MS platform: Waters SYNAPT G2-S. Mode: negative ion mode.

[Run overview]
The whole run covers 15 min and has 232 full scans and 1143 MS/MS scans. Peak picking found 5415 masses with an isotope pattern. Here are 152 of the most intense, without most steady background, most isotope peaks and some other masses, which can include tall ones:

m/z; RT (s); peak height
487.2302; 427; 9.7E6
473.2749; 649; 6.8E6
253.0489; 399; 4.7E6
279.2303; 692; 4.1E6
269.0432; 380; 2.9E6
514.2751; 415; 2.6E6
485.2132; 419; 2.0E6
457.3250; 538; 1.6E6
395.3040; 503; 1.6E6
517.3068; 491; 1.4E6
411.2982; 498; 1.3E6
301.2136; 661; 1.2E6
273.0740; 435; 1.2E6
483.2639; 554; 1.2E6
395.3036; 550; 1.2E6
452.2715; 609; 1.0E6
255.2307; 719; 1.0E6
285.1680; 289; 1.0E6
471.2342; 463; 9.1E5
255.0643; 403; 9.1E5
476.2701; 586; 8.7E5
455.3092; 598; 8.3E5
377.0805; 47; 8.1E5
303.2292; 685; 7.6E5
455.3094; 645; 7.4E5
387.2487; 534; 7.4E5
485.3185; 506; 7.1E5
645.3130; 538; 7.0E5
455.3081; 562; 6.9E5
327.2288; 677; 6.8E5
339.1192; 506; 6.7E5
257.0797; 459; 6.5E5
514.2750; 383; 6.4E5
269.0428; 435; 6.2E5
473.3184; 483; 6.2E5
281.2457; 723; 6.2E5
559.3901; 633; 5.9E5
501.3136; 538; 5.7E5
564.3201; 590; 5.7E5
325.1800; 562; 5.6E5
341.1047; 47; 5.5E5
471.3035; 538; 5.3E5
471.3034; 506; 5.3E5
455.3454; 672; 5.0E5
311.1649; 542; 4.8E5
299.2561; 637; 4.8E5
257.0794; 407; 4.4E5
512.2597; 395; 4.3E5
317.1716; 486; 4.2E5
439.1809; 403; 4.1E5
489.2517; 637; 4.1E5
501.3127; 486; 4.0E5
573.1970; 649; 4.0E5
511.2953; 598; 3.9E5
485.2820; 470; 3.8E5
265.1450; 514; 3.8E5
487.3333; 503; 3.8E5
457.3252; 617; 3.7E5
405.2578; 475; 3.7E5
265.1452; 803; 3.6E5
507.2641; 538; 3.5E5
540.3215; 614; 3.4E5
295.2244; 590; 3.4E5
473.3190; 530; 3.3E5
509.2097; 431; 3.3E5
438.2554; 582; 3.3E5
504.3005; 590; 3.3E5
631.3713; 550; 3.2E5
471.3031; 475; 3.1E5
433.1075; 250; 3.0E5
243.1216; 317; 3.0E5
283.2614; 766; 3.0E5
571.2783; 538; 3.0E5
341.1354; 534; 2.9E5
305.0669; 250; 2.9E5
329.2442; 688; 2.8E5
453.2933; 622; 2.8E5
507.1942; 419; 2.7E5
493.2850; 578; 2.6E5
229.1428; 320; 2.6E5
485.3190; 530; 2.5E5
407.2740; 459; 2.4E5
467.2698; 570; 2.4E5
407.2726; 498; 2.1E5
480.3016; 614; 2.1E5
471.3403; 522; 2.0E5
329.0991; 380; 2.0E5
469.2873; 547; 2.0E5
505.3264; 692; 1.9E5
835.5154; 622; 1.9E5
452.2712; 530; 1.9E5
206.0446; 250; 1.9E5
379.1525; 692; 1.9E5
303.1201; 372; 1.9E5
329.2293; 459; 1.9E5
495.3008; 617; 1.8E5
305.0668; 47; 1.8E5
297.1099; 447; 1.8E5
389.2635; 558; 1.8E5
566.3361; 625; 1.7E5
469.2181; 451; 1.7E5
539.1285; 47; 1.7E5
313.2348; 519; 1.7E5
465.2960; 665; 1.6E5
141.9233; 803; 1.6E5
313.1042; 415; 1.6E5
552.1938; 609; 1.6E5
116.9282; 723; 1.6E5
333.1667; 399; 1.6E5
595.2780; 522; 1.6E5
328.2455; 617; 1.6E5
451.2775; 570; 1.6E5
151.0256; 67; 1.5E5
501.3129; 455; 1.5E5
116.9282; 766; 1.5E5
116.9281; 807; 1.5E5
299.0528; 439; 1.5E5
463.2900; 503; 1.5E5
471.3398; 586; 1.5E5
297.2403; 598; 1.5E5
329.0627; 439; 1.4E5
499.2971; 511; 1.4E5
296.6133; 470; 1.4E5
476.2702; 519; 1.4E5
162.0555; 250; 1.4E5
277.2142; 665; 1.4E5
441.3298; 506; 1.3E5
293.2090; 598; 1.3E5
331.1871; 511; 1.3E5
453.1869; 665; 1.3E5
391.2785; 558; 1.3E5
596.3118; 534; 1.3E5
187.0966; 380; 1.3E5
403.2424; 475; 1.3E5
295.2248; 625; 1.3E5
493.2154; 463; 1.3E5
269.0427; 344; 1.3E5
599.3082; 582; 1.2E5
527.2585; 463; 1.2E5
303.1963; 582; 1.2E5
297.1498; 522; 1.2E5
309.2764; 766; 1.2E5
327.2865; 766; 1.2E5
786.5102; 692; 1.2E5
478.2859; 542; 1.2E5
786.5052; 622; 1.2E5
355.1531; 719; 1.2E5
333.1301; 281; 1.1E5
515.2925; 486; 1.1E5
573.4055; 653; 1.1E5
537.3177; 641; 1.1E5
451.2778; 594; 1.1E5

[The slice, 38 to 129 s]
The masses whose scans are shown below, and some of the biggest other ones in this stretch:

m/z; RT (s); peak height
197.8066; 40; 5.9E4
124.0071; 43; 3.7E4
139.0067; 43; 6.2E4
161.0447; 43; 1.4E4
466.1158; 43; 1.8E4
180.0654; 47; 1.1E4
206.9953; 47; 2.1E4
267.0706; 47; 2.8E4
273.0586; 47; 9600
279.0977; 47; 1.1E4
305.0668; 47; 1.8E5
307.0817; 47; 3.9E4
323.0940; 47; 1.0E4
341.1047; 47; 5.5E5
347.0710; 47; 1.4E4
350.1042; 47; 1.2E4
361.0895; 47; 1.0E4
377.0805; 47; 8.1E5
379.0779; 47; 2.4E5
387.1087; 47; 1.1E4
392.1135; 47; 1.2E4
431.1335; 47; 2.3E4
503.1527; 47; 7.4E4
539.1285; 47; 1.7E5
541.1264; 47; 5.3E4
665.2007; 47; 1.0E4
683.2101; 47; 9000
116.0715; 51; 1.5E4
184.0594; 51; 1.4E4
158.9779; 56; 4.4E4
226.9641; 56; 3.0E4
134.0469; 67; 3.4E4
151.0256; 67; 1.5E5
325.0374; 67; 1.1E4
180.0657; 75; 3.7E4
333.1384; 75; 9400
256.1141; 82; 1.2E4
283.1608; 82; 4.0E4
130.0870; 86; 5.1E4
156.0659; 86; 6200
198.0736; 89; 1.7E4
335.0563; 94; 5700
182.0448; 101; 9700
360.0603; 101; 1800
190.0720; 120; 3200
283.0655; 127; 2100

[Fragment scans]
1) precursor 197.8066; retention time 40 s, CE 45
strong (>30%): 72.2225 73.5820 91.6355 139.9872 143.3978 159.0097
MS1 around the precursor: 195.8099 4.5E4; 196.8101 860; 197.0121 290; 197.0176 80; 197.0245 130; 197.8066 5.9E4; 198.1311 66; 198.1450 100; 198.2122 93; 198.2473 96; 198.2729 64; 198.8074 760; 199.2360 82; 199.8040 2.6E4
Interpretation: Likely inorganic or metal-containing ion. A better scan would help confirm this.

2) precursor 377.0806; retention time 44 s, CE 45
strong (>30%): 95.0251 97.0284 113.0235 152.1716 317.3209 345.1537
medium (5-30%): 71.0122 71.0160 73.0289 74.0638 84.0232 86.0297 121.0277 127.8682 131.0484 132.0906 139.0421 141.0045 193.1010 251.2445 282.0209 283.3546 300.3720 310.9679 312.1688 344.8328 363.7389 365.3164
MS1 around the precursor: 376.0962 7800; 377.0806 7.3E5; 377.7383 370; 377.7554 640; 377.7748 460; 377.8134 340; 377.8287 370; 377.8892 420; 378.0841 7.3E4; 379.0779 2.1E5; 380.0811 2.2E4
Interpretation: Fragments with one fitting formula: 73.0289 C3H5O2-.

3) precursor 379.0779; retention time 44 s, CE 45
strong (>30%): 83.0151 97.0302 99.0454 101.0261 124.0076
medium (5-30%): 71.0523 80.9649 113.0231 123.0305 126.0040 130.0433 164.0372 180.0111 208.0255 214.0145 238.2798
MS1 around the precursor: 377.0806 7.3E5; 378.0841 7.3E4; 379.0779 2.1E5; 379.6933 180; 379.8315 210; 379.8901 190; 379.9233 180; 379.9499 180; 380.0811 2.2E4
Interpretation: Fragments with one fitting formula: 83.0151 C4H3O2-. Tentative formulas, best first: C17H19N2O4S2-, score 0.12.

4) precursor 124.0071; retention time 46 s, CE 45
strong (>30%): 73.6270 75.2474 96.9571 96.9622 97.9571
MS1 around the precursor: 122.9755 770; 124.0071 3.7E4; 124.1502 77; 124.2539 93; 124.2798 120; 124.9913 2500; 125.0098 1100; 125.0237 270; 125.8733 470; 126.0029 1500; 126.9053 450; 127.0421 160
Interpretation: Tentative composition C2H6NO3S-. Some main peaks are unassigned, so the spectrum may be mixed.

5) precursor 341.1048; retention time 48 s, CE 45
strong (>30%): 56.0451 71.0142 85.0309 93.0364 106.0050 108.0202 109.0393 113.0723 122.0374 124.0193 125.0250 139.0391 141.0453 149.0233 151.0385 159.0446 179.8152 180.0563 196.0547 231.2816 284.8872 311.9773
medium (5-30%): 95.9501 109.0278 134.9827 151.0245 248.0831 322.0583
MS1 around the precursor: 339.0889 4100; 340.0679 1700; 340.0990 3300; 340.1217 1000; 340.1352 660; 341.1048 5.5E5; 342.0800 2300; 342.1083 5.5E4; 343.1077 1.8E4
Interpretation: Fragments with one fitting formula: 113.0723 C5H9N2O-, 85.0309 C4H5O2-, 71.0142 C3H3O2-.

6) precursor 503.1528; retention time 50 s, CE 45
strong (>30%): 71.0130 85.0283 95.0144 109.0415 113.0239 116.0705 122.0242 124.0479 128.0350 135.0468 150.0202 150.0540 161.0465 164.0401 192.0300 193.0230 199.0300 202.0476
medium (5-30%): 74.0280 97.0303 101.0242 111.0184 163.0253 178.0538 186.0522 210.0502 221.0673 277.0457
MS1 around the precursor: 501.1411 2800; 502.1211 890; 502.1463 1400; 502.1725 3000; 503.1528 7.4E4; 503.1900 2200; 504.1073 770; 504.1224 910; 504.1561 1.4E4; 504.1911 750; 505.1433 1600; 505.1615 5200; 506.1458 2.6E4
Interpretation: Fragments with one fitting formula: 116.0705 C5H10NO2-, 95.0144 C5H3O2-, 71.0130 C3H3O2-.

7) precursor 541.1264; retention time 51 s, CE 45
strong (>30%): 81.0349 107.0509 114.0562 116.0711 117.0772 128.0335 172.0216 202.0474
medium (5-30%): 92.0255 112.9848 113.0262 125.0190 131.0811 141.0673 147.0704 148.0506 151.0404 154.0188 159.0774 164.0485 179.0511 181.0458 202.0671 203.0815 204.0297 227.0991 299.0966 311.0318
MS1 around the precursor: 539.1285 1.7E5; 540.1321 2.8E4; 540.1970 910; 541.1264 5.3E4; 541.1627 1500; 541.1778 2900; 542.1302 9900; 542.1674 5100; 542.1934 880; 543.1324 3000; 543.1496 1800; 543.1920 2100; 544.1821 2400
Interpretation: Fragments with one fitting formula: 116.0711 C5H10NO2-, 114.0562 C5H8NO2-. Tentative formulas, best first: C21H25N4O11S-, score 0.09.

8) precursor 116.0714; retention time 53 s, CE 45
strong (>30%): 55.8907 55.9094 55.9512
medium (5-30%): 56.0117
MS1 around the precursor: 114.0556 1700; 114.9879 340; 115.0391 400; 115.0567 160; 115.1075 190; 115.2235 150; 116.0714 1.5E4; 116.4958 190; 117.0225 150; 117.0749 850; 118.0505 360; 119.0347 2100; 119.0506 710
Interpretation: Tentative composition C5H10NO2-. Some main peaks are unassigned, so the spectrum may be mixed.

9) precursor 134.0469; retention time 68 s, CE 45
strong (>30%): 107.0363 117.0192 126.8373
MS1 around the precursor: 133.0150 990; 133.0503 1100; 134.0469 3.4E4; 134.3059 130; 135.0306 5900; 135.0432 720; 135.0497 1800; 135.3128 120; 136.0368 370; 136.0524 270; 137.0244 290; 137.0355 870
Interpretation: C5H4N5-; most likely C5H5N5 as [M-H]-. No structure assigned.
Candidates for C5H5N5 [M-H]-, with the chance of each: Adenine, Nc1nc[nH]c2ncnc1-2 (0.49); 4,5-diisocyano-4,5-dihydro-1H-imidazol-2-amine, [C-]#[N+]C1N=C(N)NC1[N+]#[C-] (0.04); 1H-Pyrazolo[3,4-d]pyrimidin-4-amine, Nc1ncnc2[nH]ncc12 (0.04); none of these (0.43)
Peak formulas, by exact mass: m/z 107.0363 C4H3N4- (loss of HCN)

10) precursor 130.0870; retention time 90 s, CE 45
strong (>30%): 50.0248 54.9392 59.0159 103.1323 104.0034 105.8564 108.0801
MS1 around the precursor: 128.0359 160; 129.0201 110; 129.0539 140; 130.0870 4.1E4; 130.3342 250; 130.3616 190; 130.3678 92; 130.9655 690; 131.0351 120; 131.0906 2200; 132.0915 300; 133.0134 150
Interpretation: Tentative composition C6H12NO2-. Some main peaks are unassigned, so the spectrum may be mixed.

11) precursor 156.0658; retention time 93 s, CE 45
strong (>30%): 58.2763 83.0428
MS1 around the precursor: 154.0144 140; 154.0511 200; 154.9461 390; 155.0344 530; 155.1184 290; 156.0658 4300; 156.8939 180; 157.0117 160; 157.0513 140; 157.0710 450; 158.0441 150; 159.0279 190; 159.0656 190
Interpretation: Tentative composition C7H10NO3-. This ion alone may not settle the call. Some main peaks are unassigned, so the spectrum may be mixed.

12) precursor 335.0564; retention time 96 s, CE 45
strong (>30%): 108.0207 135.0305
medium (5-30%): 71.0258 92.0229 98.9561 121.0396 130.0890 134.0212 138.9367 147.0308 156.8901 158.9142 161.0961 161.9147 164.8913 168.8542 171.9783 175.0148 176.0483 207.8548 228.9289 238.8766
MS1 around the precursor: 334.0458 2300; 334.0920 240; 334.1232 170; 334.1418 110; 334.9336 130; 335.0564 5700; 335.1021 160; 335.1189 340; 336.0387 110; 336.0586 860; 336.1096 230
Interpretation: Fragments with one fitting formula: 71.0258 C2H3N2O-. Tentative formulas, best first: C11H15N2O8S-, score 0.20.

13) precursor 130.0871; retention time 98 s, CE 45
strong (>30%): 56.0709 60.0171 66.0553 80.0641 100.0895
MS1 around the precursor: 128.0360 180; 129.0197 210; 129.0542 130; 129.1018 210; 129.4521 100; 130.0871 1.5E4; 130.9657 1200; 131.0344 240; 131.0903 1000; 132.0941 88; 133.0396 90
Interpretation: Tentative composition C6H12NO2-.

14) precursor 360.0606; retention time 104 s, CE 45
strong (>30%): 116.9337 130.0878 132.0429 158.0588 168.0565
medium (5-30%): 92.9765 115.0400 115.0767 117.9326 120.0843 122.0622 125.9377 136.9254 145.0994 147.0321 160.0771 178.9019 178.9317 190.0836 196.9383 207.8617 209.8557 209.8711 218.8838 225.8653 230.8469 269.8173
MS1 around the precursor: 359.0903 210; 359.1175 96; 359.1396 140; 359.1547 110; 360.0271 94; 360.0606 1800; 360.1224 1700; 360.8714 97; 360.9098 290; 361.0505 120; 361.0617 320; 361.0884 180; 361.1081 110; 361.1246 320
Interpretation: Fragments with one fitting formula: 122.0622 C7H8NO-, 115.0400 C5H7O3-. The spectrum may be mixed.

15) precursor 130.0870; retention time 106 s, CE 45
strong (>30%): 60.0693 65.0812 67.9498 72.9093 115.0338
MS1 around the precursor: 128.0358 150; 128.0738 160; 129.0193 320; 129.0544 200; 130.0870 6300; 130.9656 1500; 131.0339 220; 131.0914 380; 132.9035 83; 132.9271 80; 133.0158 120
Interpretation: Tentative composition C6H12NO2-. Some main peaks are unassigned, so the spectrum may be mixed.

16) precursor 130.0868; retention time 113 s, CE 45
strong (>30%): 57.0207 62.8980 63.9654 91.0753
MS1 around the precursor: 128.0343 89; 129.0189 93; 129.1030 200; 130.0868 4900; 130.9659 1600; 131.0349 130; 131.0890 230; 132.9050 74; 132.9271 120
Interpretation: Tentative composition C6H12NO2-.
Candidates for C6H13NO2 [M-H]-, with the chance of each: Leucine, CC(C)CC(N)C(=O)O (0.14); none of these (0.86)
Peak formulas, by exact mass: m/z 91.0753 C4H11O2- (loss of C2HN)

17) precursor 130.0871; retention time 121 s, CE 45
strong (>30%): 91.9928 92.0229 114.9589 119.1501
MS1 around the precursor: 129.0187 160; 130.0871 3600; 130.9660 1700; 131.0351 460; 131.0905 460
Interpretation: The ion is C6H12NO2-. Some main peaks are unassigned, so the spectrum may be mixed.

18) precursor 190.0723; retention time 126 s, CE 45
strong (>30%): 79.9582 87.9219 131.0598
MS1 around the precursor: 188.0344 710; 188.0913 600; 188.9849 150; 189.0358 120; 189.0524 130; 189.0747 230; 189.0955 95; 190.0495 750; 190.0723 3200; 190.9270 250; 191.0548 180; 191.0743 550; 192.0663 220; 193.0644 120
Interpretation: Tentative composition C7H12NO5-. Some main peaks are unassigned, so the spectrum may be mixed.

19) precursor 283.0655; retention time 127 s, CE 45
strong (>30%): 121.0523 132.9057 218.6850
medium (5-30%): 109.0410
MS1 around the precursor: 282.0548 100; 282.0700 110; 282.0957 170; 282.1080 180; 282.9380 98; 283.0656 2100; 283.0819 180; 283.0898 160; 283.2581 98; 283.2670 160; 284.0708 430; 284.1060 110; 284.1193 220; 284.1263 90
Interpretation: Tentative composition C14H11N4OS-. Some main peaks are unassigned, so the spectrum may be mixed.

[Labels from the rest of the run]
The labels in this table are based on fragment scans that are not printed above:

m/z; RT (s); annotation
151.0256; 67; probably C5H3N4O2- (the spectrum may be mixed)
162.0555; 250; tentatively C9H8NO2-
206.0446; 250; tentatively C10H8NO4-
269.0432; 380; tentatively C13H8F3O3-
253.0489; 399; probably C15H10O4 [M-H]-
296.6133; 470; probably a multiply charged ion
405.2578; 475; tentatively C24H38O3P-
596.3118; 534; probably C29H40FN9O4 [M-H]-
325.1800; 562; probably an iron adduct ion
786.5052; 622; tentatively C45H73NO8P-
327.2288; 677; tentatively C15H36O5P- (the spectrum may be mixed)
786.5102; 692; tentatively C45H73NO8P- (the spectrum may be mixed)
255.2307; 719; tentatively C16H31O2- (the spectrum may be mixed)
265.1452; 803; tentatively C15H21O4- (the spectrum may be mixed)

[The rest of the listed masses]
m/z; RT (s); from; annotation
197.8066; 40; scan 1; probably an inorganic or metal-containing ion
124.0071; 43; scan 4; tentatively C2H6NO3S- (the spectrum may be mixed)
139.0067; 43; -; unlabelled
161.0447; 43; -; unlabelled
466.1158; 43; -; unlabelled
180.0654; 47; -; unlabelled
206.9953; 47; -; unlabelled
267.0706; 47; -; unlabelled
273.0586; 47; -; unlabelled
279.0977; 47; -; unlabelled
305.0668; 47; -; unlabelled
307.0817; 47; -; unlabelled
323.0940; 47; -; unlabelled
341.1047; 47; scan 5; unlabelled
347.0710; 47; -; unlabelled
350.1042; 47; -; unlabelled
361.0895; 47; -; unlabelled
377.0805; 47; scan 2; unlabelled
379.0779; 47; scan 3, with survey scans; probably an isotope peak of 377.0805
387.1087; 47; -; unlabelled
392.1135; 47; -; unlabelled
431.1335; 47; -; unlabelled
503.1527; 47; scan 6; unlabelled
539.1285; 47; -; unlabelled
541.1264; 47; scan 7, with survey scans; probably an isotope peak of 539.1285
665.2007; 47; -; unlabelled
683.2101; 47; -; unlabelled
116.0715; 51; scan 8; tentatively C5H10NO2- (the spectrum may be mixed)
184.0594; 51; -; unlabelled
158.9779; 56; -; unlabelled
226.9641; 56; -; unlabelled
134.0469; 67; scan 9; probably C5H5N5 [M-H]-
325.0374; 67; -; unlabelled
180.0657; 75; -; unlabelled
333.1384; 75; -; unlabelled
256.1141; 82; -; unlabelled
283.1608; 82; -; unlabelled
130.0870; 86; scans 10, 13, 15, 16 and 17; tentatively C6H12NO2- (the spectrum may be mixed)
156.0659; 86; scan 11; tentatively C7H10NO3- (the spectrum may be mixed)
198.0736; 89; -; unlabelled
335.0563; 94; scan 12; unlabelled
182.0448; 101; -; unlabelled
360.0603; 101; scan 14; unlabelled
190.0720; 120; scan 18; tentatively C7H12NO5- (the spectrum may be mixed)
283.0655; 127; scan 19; tentatively C14H11N4OS- (the spectrum may be mixed)
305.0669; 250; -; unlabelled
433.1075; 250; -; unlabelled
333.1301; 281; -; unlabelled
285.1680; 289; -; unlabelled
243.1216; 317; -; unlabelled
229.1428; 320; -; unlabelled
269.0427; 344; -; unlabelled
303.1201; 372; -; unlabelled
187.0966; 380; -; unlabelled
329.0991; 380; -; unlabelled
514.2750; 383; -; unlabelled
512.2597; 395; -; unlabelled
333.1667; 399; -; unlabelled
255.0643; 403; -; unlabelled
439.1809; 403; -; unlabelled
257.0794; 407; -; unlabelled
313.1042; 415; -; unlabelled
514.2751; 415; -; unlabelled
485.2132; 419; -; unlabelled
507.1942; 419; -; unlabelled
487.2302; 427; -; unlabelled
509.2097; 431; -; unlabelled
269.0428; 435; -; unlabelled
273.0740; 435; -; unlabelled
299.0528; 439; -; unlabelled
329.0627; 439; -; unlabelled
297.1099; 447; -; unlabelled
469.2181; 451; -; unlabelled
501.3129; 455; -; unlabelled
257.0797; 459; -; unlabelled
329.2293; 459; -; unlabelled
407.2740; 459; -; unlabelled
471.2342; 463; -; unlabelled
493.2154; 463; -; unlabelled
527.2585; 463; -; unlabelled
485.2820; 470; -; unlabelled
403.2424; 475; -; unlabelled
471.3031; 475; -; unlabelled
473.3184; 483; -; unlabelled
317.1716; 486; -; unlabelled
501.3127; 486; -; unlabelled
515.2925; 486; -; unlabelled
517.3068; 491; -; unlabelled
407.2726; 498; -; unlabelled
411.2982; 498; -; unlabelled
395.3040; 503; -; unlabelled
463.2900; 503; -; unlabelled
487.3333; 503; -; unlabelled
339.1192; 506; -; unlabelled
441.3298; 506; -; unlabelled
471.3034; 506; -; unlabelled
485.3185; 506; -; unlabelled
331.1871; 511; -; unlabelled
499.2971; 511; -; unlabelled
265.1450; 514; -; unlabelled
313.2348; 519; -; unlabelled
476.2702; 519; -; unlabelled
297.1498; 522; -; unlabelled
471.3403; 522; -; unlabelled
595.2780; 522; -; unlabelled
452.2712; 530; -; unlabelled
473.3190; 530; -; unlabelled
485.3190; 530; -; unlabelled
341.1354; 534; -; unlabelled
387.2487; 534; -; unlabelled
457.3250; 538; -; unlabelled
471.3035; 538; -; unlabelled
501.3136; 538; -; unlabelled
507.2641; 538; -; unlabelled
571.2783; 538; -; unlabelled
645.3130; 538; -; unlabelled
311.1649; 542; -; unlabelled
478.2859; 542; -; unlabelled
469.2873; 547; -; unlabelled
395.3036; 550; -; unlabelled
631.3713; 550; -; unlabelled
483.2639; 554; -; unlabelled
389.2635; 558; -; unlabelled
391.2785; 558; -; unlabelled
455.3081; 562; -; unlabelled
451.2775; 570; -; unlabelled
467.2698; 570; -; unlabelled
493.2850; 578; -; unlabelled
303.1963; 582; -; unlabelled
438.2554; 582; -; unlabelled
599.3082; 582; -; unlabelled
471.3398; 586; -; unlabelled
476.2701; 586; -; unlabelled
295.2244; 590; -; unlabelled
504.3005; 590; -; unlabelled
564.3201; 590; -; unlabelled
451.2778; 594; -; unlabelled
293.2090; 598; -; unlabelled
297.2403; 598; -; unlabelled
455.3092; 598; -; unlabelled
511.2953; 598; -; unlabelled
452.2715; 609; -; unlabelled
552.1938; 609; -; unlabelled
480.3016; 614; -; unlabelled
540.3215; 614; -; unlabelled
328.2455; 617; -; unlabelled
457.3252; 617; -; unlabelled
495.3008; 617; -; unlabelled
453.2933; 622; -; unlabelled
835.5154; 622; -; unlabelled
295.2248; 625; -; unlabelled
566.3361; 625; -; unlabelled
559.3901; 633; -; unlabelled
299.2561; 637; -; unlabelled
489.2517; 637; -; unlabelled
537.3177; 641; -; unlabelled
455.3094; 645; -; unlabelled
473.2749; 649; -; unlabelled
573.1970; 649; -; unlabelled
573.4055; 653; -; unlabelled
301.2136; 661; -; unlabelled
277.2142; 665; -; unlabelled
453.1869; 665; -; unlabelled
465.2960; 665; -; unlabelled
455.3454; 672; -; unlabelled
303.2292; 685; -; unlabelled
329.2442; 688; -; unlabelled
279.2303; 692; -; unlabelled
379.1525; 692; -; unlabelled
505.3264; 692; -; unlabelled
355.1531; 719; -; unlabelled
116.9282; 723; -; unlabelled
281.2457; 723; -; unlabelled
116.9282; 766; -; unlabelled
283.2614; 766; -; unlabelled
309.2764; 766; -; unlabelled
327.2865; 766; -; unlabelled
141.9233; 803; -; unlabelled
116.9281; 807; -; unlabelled